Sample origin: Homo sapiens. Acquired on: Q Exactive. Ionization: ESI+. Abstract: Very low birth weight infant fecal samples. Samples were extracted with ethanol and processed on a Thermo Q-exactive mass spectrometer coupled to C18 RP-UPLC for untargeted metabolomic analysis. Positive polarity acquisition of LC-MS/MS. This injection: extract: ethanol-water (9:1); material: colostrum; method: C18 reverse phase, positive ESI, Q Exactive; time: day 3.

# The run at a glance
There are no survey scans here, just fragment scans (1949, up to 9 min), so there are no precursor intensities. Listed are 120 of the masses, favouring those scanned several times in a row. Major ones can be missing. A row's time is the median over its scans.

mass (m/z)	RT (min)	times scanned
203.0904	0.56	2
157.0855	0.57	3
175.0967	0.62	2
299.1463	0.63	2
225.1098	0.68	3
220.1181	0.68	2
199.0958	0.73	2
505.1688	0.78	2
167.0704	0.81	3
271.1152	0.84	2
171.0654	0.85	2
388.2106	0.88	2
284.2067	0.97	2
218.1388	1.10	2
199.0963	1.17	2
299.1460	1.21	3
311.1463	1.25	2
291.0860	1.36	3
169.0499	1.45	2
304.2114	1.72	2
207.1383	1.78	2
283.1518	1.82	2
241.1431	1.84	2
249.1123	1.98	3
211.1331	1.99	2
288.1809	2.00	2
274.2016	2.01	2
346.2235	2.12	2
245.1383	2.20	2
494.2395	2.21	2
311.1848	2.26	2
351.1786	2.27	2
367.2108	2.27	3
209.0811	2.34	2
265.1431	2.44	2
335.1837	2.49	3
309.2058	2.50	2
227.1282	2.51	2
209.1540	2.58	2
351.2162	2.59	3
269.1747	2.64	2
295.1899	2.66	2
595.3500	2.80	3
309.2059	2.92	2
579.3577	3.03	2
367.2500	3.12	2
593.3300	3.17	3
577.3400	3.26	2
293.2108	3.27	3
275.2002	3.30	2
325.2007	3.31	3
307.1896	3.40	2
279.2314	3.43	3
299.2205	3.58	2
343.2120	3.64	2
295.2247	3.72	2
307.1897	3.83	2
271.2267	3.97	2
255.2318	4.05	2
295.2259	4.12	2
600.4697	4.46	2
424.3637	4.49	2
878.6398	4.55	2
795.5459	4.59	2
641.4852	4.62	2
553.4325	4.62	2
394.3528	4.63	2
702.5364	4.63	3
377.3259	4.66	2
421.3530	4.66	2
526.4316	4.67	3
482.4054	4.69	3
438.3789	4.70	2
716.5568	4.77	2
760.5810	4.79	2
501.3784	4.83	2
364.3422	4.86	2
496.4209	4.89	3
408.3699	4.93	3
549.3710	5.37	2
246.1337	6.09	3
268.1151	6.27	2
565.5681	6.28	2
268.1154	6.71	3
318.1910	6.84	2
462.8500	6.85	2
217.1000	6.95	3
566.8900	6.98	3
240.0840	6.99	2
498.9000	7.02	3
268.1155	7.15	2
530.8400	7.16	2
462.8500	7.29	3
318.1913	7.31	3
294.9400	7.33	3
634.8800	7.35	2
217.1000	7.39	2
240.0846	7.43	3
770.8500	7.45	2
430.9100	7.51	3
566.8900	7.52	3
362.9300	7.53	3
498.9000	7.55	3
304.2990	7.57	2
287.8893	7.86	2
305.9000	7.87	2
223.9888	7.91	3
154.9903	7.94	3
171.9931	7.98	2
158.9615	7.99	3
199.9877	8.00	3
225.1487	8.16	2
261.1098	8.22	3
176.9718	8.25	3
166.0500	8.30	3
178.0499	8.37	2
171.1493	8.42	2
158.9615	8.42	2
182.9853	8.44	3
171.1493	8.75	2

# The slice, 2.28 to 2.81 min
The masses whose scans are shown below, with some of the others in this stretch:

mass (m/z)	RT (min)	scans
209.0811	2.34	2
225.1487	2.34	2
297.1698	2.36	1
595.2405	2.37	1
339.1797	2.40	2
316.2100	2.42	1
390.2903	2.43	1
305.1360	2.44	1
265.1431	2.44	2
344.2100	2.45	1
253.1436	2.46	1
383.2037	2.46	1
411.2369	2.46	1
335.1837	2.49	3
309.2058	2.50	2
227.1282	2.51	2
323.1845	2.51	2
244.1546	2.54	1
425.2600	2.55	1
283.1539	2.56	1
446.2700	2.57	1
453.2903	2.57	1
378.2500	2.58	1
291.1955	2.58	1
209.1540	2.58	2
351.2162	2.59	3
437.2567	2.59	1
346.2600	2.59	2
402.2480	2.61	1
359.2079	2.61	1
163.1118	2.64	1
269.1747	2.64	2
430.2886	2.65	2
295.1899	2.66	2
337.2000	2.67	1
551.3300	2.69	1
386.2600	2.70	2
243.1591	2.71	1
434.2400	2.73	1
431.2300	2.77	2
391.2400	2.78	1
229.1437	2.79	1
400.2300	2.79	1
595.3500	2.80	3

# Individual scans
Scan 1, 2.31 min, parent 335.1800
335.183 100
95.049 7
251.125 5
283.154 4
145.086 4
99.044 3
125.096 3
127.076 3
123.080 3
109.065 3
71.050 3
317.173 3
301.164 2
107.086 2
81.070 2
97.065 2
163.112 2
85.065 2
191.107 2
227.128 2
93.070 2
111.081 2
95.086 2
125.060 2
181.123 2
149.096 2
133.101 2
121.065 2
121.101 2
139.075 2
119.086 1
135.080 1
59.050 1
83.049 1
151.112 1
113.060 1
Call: By mass alone: 119.086 C9H11+, 107.086 C8H11+, 95.086 C7H11+, 93.070 C7H9+, 81.070 C6H9+, 59.050 C3H7O+.

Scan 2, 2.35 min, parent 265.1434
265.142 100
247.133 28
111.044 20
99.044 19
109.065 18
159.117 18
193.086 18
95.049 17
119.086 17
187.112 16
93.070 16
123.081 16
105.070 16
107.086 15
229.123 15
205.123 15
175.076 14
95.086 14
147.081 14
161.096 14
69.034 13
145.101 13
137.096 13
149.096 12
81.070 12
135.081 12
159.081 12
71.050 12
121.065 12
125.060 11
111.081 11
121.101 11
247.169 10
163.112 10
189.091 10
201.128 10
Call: The ion is C15H21O4+.
Peak formulas, by exact mass: m/z 265.142 C15H21O4+ (precursor); m/z 247.133 C15H19O3+ (loss of H2O); m/z 229.123 C15H17O2+ (loss of 2 H2O); m/z 205.123 C13H17O2+ (loss of C2H4O2); m/z 201.128 C14H17O+ (loss of CH2O2 + H2O); m/z 193.086 C11H13O3+ (loss of C4H8O); m/z 189.091 C12H13O2+ (loss of C3H8O2); m/z 187.112 C13H15O+ (loss of C2H6O3); m/z 175.076 C11H11O2+ (loss of C4H10O2); m/z 163.112 C11H15O+; m/z 161.096 C11H13O+; m/z 159.117 C12H15+; m/z 159.081 C11H11O+; m/z 147.081 C10H11O+; m/z 145.101 C11H13+; m/z 137.096 C9H13O+; m/z 125.060 C7H9O2+; m/z 121.065 C8H9O+; m/z 119.086 C9H11+; m/z 111.081 C7H11O+; m/z 111.044 C6H7O2+; m/z 109.065 C7H9O+; m/z 107.086 C8H11+; m/z 105.070 C8H9+; m/z 99.044 C5H7O2+; m/z 95.086 C7H11+; m/z 95.049 C6H7O+; m/z 93.070 C7H9+; m/z 81.070 C6H9+; m/z 71.050 C4H7O+; m/z 69.034 C4H5O+

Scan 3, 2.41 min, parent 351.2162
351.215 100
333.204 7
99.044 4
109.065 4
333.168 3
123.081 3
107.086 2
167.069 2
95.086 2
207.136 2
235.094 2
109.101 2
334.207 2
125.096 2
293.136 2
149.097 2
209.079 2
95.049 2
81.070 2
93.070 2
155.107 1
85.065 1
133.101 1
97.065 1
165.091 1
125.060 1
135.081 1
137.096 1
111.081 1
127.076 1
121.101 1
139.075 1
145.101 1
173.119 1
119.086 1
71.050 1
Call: The ion is C20H31O5+. This scan alone may not settle the call.
Peak formulas, by exact mass: m/z 351.215 C20H31O5+ (precursor); m/z 333.204 C20H29O4+ (loss of H2O); m/z 173.119 C9H17O3+; m/z 165.091 C10H13O2+; m/z 155.107 C9H15O2+; m/z 145.101 C11H13+; m/z 139.075 C8H11O2+; m/z 137.096 C9H13O+; m/z 127.076 C7H11O2+; m/z 125.060 C7H9O2+; m/z 119.086 C9H11+; m/z 111.081 C7H11O+; m/z 109.101 C8H13+; m/z 109.065 C7H9O+; m/z 107.086 C8H11+; m/z 99.044 C5H7O2+; m/z 97.065 C6H9O+; m/z 95.086 C7H11+; m/z 95.049 C6H7O+; m/z 93.070 C7H9+; m/z 85.065 C5H9O+; m/z 81.070 C6H9+; m/z 71.050 C4H7O+

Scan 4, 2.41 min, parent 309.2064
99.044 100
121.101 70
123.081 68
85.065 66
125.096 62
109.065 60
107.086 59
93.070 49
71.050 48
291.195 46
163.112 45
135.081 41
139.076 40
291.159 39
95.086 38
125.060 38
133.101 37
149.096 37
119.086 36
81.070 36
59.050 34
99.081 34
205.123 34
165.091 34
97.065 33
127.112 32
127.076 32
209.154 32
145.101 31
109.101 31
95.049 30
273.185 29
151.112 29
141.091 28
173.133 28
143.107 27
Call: The ion is C18H29O4+.
Peak formulas, by exact mass: m/z 291.195 C18H27O3+ (loss of H2O); m/z 273.185 C18H25O2+ (loss of 2 H2O); m/z 209.154 C13H21O2+; m/z 205.123 C13H17O2+; m/z 173.133 C13H17+; m/z 165.091 C10H13O2+; m/z 163.112 C11H15O+; m/z 151.112 C10H15O+; m/z 145.101 C11H13+; m/z 143.107 C8H15O2+; m/z 141.091 C8H13O2+; m/z 139.076 C8H11O2+; m/z 127.112 C8H15O+; m/z 127.076 C7H11O2+; m/z 125.060 C7H9O2+; m/z 119.086 C9H11+; m/z 109.101 C8H13+; m/z 109.065 C7H9O+; m/z 107.086 C8H11+; m/z 99.081 C6H11O+; m/z 99.044 C5H7O2+; m/z 97.065 C6H9O+; m/z 95.086 C7H11+; m/z 95.049 C6H7O+; m/z 93.070 C7H9+; m/z 85.065 C5H9O+; m/z 81.070 C6H9+; m/z 71.050 C4H7O+; m/z 59.050 C3H7O+

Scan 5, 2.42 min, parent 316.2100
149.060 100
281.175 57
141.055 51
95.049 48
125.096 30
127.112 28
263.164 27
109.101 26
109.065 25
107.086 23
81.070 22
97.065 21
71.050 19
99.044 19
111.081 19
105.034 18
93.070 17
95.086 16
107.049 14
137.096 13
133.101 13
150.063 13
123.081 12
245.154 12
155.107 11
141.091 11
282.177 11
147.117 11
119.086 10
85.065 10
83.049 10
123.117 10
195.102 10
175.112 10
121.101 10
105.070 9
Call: C16H30NO5+; most likely C16H26O5 as [M+NH4]+. No structure assigned.
Peak formulas, by exact mass: m/z 281.175 C16H25O4+ (loss of H2O + NH3); m/z 263.164 C16H23O3+ (loss of 2 H2O + NH3); m/z 245.154 C16H21O2+; m/z 155.107 C9H15O2+; m/z 149.060 C9H9O2+; m/z 147.117 C11H15+; m/z 141.091 C8H13O2+; m/z 141.055 C7H9O3+; m/z 137.096 C9H13O+; m/z 127.112 C8H15O+; m/z 123.117 C9H15+; m/z 119.086 C9H11+; m/z 111.081 C7H11O+; m/z 109.101 C8H13+; m/z 109.065 C7H9O+; m/z 107.086 C8H11+; m/z 107.049 C7H7O+; m/z 105.070 C8H9+; m/z 105.034 C7H5O+; m/z 99.044 C5H7O2+; m/z 97.065 C6H9O+; m/z 95.086 C7H11+; m/z 95.049 C6H7O+; m/z 93.070 C7H9+; m/z 85.065 C5H9O+; m/z 83.049 C5H7O+; m/z 81.070 C6H9+; m/z 71.050 C4H7O+

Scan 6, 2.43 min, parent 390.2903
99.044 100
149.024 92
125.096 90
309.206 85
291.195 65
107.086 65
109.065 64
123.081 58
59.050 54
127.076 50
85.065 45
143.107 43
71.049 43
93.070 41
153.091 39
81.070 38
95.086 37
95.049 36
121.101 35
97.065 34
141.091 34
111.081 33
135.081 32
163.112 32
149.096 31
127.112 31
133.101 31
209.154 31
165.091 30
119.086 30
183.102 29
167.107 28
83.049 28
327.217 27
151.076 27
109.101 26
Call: By mass alone: 119.086 C9H11+, 109.101 C8H13+, 107.086 C8H11+, 95.086 C7H11+, 93.070 C7H9+, 81.070 C6H9+, 59.050 C3H7O+.

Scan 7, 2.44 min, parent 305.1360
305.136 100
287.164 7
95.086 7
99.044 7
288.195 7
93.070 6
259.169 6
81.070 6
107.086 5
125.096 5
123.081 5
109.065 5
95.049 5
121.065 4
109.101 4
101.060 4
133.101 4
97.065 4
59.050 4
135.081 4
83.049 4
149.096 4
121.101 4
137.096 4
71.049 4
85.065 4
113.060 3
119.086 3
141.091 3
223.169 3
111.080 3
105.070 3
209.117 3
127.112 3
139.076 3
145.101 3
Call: C15H22NaO5+; most likely C15H22O5 as [M+Na]+. No structure assigned.
Peak formulas, by exact mass: m/z 305.136 C15H22NaO5+ (precursor); m/z 209.117 C12H17O3+ (loss of C3H5NaO2); m/z 145.101 C11H13+; m/z 141.091 C8H13O2+; m/z 139.076 C8H11O2+; m/z 137.096 C9H13O+; m/z 127.112 C8H15O+; m/z 121.065 C8H9O+; m/z 119.086 C9H11+; m/z 113.060 C6H9O2+; m/z 111.080 C7H11O+; m/z 109.101 C8H13+; m/z 109.065 C7H9O+; m/z 107.086 C8H11+; m/z 105.070 C8H9+; m/z 101.060 C5H9O2+; m/z 99.044 C5H7O2+; m/z 97.065 C6H9O+; m/z 95.086 C7H11+; m/z 95.049 C6H7O+; m/z 93.070 C7H9+; m/z 85.065 C5H9O+; m/z 83.049 C5H7O+; m/z 81.070 C6H9+; m/z 71.049 C4H7O+; m/z 59.050 C3H7O+

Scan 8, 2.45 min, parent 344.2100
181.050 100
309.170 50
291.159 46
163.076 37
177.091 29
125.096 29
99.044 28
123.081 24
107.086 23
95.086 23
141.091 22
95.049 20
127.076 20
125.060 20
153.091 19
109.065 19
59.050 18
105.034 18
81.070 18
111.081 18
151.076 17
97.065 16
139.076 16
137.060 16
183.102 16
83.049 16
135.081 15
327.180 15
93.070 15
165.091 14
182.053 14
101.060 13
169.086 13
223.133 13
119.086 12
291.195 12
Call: By mass alone: 119.086 C9H11+, 107.086 C8H11+, 95.086 C7H11+, 93.070 C7H9+, 81.070 C6H9+, 59.050 C3H7O+.

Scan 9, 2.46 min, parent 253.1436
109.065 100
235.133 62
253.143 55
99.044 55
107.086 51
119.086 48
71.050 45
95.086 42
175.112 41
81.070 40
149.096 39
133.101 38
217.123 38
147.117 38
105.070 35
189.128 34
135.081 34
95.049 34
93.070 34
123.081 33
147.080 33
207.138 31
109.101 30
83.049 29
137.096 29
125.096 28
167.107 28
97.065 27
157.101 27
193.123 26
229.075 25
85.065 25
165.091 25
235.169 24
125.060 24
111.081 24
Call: The ion is C14H21O4+. This scan alone may not settle the call.
Peak formulas, by exact mass: m/z 253.143 C14H21O4+ (precursor); m/z 235.133 C14H19O3+ (loss of H2O); m/z 217.123 C14H17O2+ (loss of 2 H2O); m/z 207.138 C13H19O2+ (loss of CH2O2); m/z 193.123 C12H17O2+ (loss of C2H4O2); m/z 189.128 C13H17O+ (loss of CH2O2 + H2O); m/z 175.112 C12H15O+ (loss of C2H6O3); m/z 167.107 C10H15O2+ (loss of C4H6O2); m/z 165.091 C10H13O2+ (loss of C4H8O2); m/z 157.101 C12H13+; m/z 147.117 C11H15+; m/z 147.080 C10H11O+; m/z 137.096 C9H13O+; m/z 125.060 C7H9O2+; m/z 119.086 C9H11+; m/z 111.081 C7H11O+; m/z 109.101 C8H13+; m/z 109.065 C7H9O+; m/z 107.086 C8H11+; m/z 105.070 C8H9+; m/z 99.044 C5H7O2+; m/z 97.065 C6H9O+; m/z 95.086 C7H11+; m/z 95.049 C6H7O+; m/z 93.070 C7H9+; m/z 85.065 C5H9O+; m/z 83.049 C5H7O+; m/z 81.070 C6H9+; m/z 71.050 C4H7O+

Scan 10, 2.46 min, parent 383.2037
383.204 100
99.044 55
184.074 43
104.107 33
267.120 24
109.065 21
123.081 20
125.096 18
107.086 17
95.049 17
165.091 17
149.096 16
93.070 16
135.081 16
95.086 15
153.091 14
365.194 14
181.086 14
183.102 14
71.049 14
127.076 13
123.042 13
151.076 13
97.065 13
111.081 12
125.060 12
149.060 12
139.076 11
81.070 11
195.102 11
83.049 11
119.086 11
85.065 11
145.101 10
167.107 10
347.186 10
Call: Losses from the precursor: H2O to 365.194. By mass alone: 145.101 C11H13+, 119.086 C9H11+, 107.086 C8H11+, 104.107 C5H14NO+, 95.086 C7H11+, 93.070 C7H9+, 81.070 C6H9+.

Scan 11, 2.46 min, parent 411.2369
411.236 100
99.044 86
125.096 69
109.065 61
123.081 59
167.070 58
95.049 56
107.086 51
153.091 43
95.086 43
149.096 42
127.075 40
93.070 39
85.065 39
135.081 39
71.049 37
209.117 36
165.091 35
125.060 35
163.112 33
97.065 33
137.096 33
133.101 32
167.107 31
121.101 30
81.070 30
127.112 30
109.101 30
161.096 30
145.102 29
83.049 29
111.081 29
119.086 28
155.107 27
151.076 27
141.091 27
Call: By mass alone: 145.102 C11H13+, 119.086 C9H11+, 109.101 C8H13+, 107.086 C8H11+, 95.086 C7H11+, 93.070 C7H9+, 81.070 C6H9+. Tentative formulas, best first: C22H35O7+ 0.50. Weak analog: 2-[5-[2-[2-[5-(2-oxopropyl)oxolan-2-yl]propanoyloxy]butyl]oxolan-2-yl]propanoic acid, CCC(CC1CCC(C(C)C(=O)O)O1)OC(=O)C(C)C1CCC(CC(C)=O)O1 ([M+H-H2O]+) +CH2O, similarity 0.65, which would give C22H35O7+.

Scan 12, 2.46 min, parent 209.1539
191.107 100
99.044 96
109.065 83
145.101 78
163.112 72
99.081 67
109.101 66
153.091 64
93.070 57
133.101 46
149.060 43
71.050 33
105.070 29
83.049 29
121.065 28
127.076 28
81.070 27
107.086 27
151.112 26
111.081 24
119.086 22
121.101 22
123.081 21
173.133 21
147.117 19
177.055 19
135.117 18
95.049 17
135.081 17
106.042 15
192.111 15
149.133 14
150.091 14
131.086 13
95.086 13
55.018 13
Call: C13H21O2+; most likely C13H20O2 as [M+H]+. No structure assigned.
Peak formulas, by exact mass: m/z 173.133 C13H17+ (loss of 2 H2O); m/z 163.112 C11H15O+ (loss of C2H6O); m/z 153.091 C9H13O2+ (loss of C4H8); m/z 151.112 C10H15O+ (loss of C3H6O); m/z 149.133 C11H17+ (loss of C2H4O2); m/z 147.117 C11H15+ (loss of C2H6O2); m/z 145.101 C11H13+; m/z 135.117 C10H15+ (loss of C3H6O2); m/z 131.086 C10H11+; m/z 127.076 C7H11O2+ (loss of C6H10); m/z 121.065 C8H9O+ (loss of C5H12O); m/z 119.086 C9H11+ (loss of C4H10O2); m/z 111.081 C7H11O+ (loss of C6H10O); m/z 109.101 C8H13+; m/z 109.065 C7H9O+; m/z 107.086 C8H11+; m/z 106.042 C7H6O+•; m/z 105.070 C8H9+; m/z 99.081 C6H11O+; m/z 99.044 C5H7O2+; m/z 95.086 C7H11+; m/z 95.049 C6H7O+; m/z 93.070 C7H9+; m/z 83.049 C5H7O+; m/z 81.070 C6H9+; m/z 71.050 C4H7O+; m/z 55.018 C3H3O+

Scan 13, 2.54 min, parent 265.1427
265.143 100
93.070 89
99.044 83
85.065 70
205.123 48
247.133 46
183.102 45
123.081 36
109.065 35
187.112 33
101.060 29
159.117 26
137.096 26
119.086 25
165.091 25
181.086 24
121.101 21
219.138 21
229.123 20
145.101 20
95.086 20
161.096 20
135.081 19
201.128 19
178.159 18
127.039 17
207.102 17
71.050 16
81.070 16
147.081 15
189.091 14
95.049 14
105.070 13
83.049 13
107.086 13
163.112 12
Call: The ion is C15H21O4+.
Peak formulas, by exact mass: m/z 265.143 C15H21O4+ (precursor); m/z 247.133 C15H19O3+ (loss of H2O); m/z 229.123 C15H17O2+ (loss of 2 H2O); m/z 219.138 C14H19O2+ (loss of CH2O2); m/z 207.102 C12H15O3+ (loss of C3H6O); m/z 205.123 C13H17O2+ (loss of C2H4O2); m/z 201.128 C14H17O+ (loss of CH2O2 + H2O); m/z 189.091 C12H13O2+ (loss of C3H8O2); m/z 187.112 C13H15O+ (loss of C2H6O3); m/z 183.102 C10H15O3+ (loss of C5H6O); m/z 181.086 C10H13O3+ (loss of C5H8O); m/z 165.091 C10H13O2+; m/z 163.112 C11H15O+; m/z 161.096 C11H13O+; m/z 159.117 C12H15+; m/z 147.081 C10H11O+; m/z 145.101 C11H13+; m/z 137.096 C9H13O+; m/z 127.039 C6H7O3+; m/z 119.086 C9H11+; m/z 109.065 C7H9O+; m/z 107.086 C8H11+; m/z 105.070 C8H9+; m/z 101.060 C5H9O2+; m/z 99.044 C5H7O2+; m/z 95.086 C7H11+; m/z 95.049 C6H7O+; m/z 93.070 C7H9+; m/z 85.065 C5H9O+; m/z 83.049 C5H7O+; m/z 81.070 C6H9+; m/z 71.050 C4H7O+

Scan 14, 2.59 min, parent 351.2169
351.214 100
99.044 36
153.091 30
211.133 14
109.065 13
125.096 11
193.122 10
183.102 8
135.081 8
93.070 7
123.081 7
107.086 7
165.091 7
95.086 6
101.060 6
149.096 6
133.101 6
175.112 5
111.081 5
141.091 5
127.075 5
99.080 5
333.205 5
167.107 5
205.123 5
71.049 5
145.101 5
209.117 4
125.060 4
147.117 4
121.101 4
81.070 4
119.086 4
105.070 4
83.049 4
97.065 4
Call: The ion is C20H31O5+.
Peak formulas, by exact mass: m/z 351.214 C20H31O5+ (precursor); m/z 333.205 C20H29O4+ (loss of H2O); m/z 211.133 C12H19O3+; m/z 209.117 C12H17O3+; m/z 205.123 C13H17O2+; m/z 193.122 C12H17O2+; m/z 183.102 C10H15O3+; m/z 175.112 C12H15O+; m/z 167.107 C10H15O2+; m/z 165.091 C10H13O2+; m/z 153.091 C9H13O2+; m/z 147.117 C11H15+; m/z 145.101 C11H13+; m/z 141.091 C8H13O2+; m/z 127.075 C7H11O2+; m/z 125.060 C7H9O2+; m/z 119.086 C9H11+; m/z 111.081 C7H11O+; m/z 109.065 C7H9O+; m/z 107.086 C8H11+; m/z 105.070 C8H9+; m/z 101.060 C5H9O2+; m/z 99.080 C6H11O+; m/z 99.044 C5H7O2+; m/z 97.065 C6H9O+; m/z 95.086 C7H11+; m/z 93.070 C7H9+; m/z 83.049 C5H7O+; m/z 81.070 C6H9+; m/z 71.049 C4H7O+

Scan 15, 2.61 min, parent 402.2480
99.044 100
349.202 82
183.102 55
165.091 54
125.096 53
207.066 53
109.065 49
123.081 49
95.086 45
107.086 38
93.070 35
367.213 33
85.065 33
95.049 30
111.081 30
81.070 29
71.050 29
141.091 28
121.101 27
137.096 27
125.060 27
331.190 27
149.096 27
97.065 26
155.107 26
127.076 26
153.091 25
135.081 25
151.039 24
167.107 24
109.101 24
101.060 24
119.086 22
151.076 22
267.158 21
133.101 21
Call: C20H36NO7+; most likely C20H32O7 as [M+NH4]+. No structure assigned.
Peak formulas, by exact mass: m/z 367.213 C20H31O6+ (loss of H2O + NH3); m/z 349.202 C20H29O5+ (loss of 2 H2O + NH3); m/z 331.190 C20H27O4+; m/z 267.158 C15H23O4+; m/z 207.066 C11H11O4+; m/z 183.102 C10H15O3+; m/z 167.107 C10H15O2+; m/z 165.091 C10H13O2+; m/z 155.107 C9H15O2+; m/z 153.091 C9H13O2+; m/z 151.076 C9H11O2+; m/z 151.039 C8H7O3+; m/z 141.091 C8H13O2+; m/z 137.096 C9H13O+; m/z 127.076 C7H11O2+; m/z 125.060 C7H9O2+; m/z 119.086 C9H11+; m/z 111.081 C7H11O+; m/z 109.101 C8H13+; m/z 109.065 C7H9O+; m/z 107.086 C8H11+; m/z 101.060 C5H9O2+; m/z 99.044 C5H7O2+; m/z 97.065 C6H9O+; m/z 95.086 C7H11+; m/z 95.049 C6H7O+; m/z 93.070 C7H9+; m/z 85.065 C5H9O+; m/z 81.070 C6H9+; m/z 71.050 C4H7O+

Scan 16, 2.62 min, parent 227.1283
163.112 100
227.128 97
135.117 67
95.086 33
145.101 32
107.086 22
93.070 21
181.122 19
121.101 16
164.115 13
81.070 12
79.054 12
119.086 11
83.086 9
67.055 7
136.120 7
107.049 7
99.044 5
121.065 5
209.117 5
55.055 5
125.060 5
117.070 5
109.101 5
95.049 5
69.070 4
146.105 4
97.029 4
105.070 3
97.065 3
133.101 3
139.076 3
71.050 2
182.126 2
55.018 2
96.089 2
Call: Level 3: related to the [M+H]+ ion of Dodecanedioic acid, O=C(O)CCCCCCCCCCC(=O)O, with -H4 (-4.0313 Da). (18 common, 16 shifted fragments) That gives C12H18O4 ([M+H]+). The formula is firmer than the structure.
Peak formulas, by exact mass: m/z 227.128 C12H19O4+ (precursor); m/z 209.117 C12H17O3+ (loss of H2O); m/z 181.122 C11H17O2+ (loss of CH2O2); m/z 163.112 C11H15O+ (loss of CH2O2 + H2O); m/z 145.101 C11H13+; m/z 135.117 C10H15+ (loss of C2H4O4); m/z 125.060 C7H9O2+; m/z 121.065 C8H9O+; m/z 119.086 C9H11+; m/z 117.070 C9H9+; m/z 109.101 C8H13+; m/z 107.086 C8H11+; m/z 107.049 C7H7O+; m/z 105.070 C8H9+; m/z 97.065 C6H9O+; m/z 97.029 C5H5O2+; m/z 95.086 C7H11+; m/z 95.049 C6H7O+; m/z 93.070 C7H9+; m/z 83.086 C6H11+; m/z 81.070 C6H9+; m/z 79.054 C6H7+; m/z 71.050 C4H7O+; m/z 69.070 C5H9+; m/z 67.055 C5H7+; m/z 55.055 C4H7+

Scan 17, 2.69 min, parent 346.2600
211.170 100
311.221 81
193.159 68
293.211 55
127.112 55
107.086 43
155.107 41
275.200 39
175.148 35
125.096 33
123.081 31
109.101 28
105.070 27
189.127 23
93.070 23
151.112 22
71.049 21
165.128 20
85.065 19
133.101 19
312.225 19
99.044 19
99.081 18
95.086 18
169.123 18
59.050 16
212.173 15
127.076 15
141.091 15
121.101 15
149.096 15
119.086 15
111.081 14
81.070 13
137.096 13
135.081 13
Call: C18H36NO5+; most likely C18H32O5 as [M+NH4]+. No structure assigned.
Peak formulas, by exact mass: m/z 311.221 C18H31O4+ (loss of H2O + NH3); m/z 293.211 C18H29O3+ (loss of 2 H2O + NH3); m/z 275.200 C18H27O2+; m/z 211.170 C13H23O2+; m/z 189.127 C13H17O+; m/z 175.148 C13H19+; m/z 169.123 C10H17O2+; m/z 165.128 C11H17O+; m/z 155.107 C9H15O2+; m/z 151.112 C10H15O+; m/z 141.091 C8H13O2+; m/z 137.096 C9H13O+; m/z 127.112 C8H15O+; m/z 127.076 C7H11O2+; m/z 119.086 C9H11+; m/z 111.081 C7H11O+; m/z 109.101 C8H13+; m/z 107.086 C8H11+; m/z 105.070 C8H9+; m/z 99.081 C6H11O+; m/z 99.044 C5H7O2+; m/z 95.086 C7H11+; m/z 93.070 C7H9+; m/z 85.065 C5H9O+; m/z 81.070 C6H9+; m/z 71.049 C4H7O+; m/z 59.050 C3H7O+

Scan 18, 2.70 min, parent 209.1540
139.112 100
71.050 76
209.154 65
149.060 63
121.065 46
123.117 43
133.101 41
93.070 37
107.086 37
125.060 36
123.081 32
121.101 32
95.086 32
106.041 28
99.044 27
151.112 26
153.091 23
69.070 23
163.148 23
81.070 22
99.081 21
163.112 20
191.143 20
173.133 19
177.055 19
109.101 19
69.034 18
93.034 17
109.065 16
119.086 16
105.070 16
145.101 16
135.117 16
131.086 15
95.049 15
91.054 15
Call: C13H21O2+; most likely C13H20O2 as [M+H]+. No structure assigned.
Peak formulas, by exact mass: m/z 209.154 C13H21O2+ (precursor); m/z 191.143 C13H19O+ (loss of H2O); m/z 173.133 C13H17+ (loss of 2 H2O); m/z 163.148 C12H19+ (loss of CH2O2); m/z 163.112 C11H15O+ (loss of C2H6O); m/z 153.091 C9H13O2+ (loss of C4H8); m/z 151.112 C10H15O+ (loss of C3H6O); m/z 145.101 C11H13+; m/z 139.112 C9H15O+ (loss of C4H6O); m/z 135.117 C10H15+ (loss of C3H6O2); m/z 131.086 C10H11+; m/z 125.060 C7H9O2+ (loss of C6H12); m/z 123.117 C9H15+ (loss of C4H6O2); m/z 121.065 C8H9O+ (loss of C5H12O); m/z 119.086 C9H11+ (loss of C4H10O2); m/z 109.101 C8H13+; m/z 109.065 C7H9O+; m/z 107.086 C8H11+; m/z 106.041 C7H6O+•; m/z 105.070 C8H9+; m/z 99.081 C6H11O+; m/z 99.044 C5H7O2+; m/z 95.086 C7H11+; m/z 95.049 C6H7O+; m/z 93.070 C7H9+; m/z 93.034 C6H5O+; m/z 91.054 C7H7+; m/z 81.070 C6H9+; m/z 71.050 C4H7O+; m/z 69.070 C5H9+; m/z 69.034 C4H5O+

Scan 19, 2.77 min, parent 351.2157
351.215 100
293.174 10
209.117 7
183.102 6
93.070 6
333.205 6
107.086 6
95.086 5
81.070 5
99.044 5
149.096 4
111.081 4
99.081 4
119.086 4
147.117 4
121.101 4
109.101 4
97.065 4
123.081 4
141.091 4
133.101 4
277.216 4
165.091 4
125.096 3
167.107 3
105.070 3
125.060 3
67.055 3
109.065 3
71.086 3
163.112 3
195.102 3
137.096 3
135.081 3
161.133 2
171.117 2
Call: Comes out with scan 17, and together they fit one molecule, C18H32O5, as [M+NH4]+ there and [M+Na]+ here. Going by this scan only: The ion is C20H31O5+.
Peak formulas, by exact mass: m/z 351.215 C20H31O5+ (precursor); m/z 333.205 C20H29O4+ (loss of H2O); m/z 293.174 C17H25O4+ (loss of C3H6O); m/z 277.216 C18H29O2+ (loss of C2H2O3); m/z 209.117 C12H17O3+; m/z 195.102 C11H15O3+; m/z 183.102 C10H15O3+; m/z 171.117 C13H15+; m/z 167.107 C10H15O2+; m/z 165.091 C10H13O2+; m/z 163.112 C11H15O+; m/z 161.133 C12H17+; m/z 147.117 C11H15+; m/z 141.091 C8H13O2+; m/z 137.096 C9H13O+; m/z 125.060 C7H9O2+; m/z 119.086 C9H11+; m/z 111.081 C7H11O+; m/z 109.101 C8H13+; m/z 109.065 C7H9O+; m/z 107.086 C8H11+; m/z 105.070 C8H9+; m/z 99.081 C6H11O+; m/z 99.044 C5H7O2+; m/z 97.065 C6H9O+; m/z 95.086 C7H11+; m/z 93.070 C7H9+; m/z 81.070 C6H9+; m/z 71.086 C5H11+; m/z 67.055 C5H7+

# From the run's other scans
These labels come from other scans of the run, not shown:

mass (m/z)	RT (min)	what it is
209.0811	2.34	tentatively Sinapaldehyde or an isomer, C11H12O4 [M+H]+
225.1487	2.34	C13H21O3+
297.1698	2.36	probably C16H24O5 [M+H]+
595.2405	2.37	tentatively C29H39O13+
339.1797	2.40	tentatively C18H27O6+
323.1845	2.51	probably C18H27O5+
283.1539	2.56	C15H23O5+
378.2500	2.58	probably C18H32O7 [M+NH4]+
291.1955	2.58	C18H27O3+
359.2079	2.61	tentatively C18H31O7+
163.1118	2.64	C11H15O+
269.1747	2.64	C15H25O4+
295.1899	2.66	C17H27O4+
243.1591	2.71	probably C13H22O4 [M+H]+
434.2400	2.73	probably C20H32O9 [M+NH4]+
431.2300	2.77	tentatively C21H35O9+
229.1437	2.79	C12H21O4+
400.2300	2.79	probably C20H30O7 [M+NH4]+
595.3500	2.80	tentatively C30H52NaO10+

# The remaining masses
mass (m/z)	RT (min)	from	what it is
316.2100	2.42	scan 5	probably C16H26O5 [M+NH4]+
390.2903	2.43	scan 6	unknown
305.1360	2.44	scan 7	probably C15H22O5 [M+Na]+
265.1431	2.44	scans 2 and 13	C15H21O4+
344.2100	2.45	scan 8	unknown
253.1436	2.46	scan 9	probably C14H21O4+
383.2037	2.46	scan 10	unknown
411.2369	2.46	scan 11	unknown
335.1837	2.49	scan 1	unknown
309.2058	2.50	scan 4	C18H29O4+
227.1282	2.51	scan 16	probably C12H18O4 [M+H]+
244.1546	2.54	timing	probably [M+NH4]+ of the molecule that gives 227.1282 (C12H18O4)
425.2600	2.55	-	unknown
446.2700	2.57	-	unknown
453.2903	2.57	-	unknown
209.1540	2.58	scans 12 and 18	probably C13H20O2 [M+H]+
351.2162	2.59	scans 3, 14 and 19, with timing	probably C20H31O5+, though it may just be [M+Na]+ of the molecule that gives 346.2600 (C18H32O5)
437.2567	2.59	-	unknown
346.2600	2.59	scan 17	probably C18H32O5 [M+NH4]+
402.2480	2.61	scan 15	probably C20H32O7 [M+NH4]+
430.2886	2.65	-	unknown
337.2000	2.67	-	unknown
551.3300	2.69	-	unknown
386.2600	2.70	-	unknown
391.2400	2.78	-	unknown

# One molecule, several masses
- At 2.51 min, 2 masses probably come from one molecule, C12H18O4: 227.1282 [M+H]+ and 244.1546 [M+NH4]+.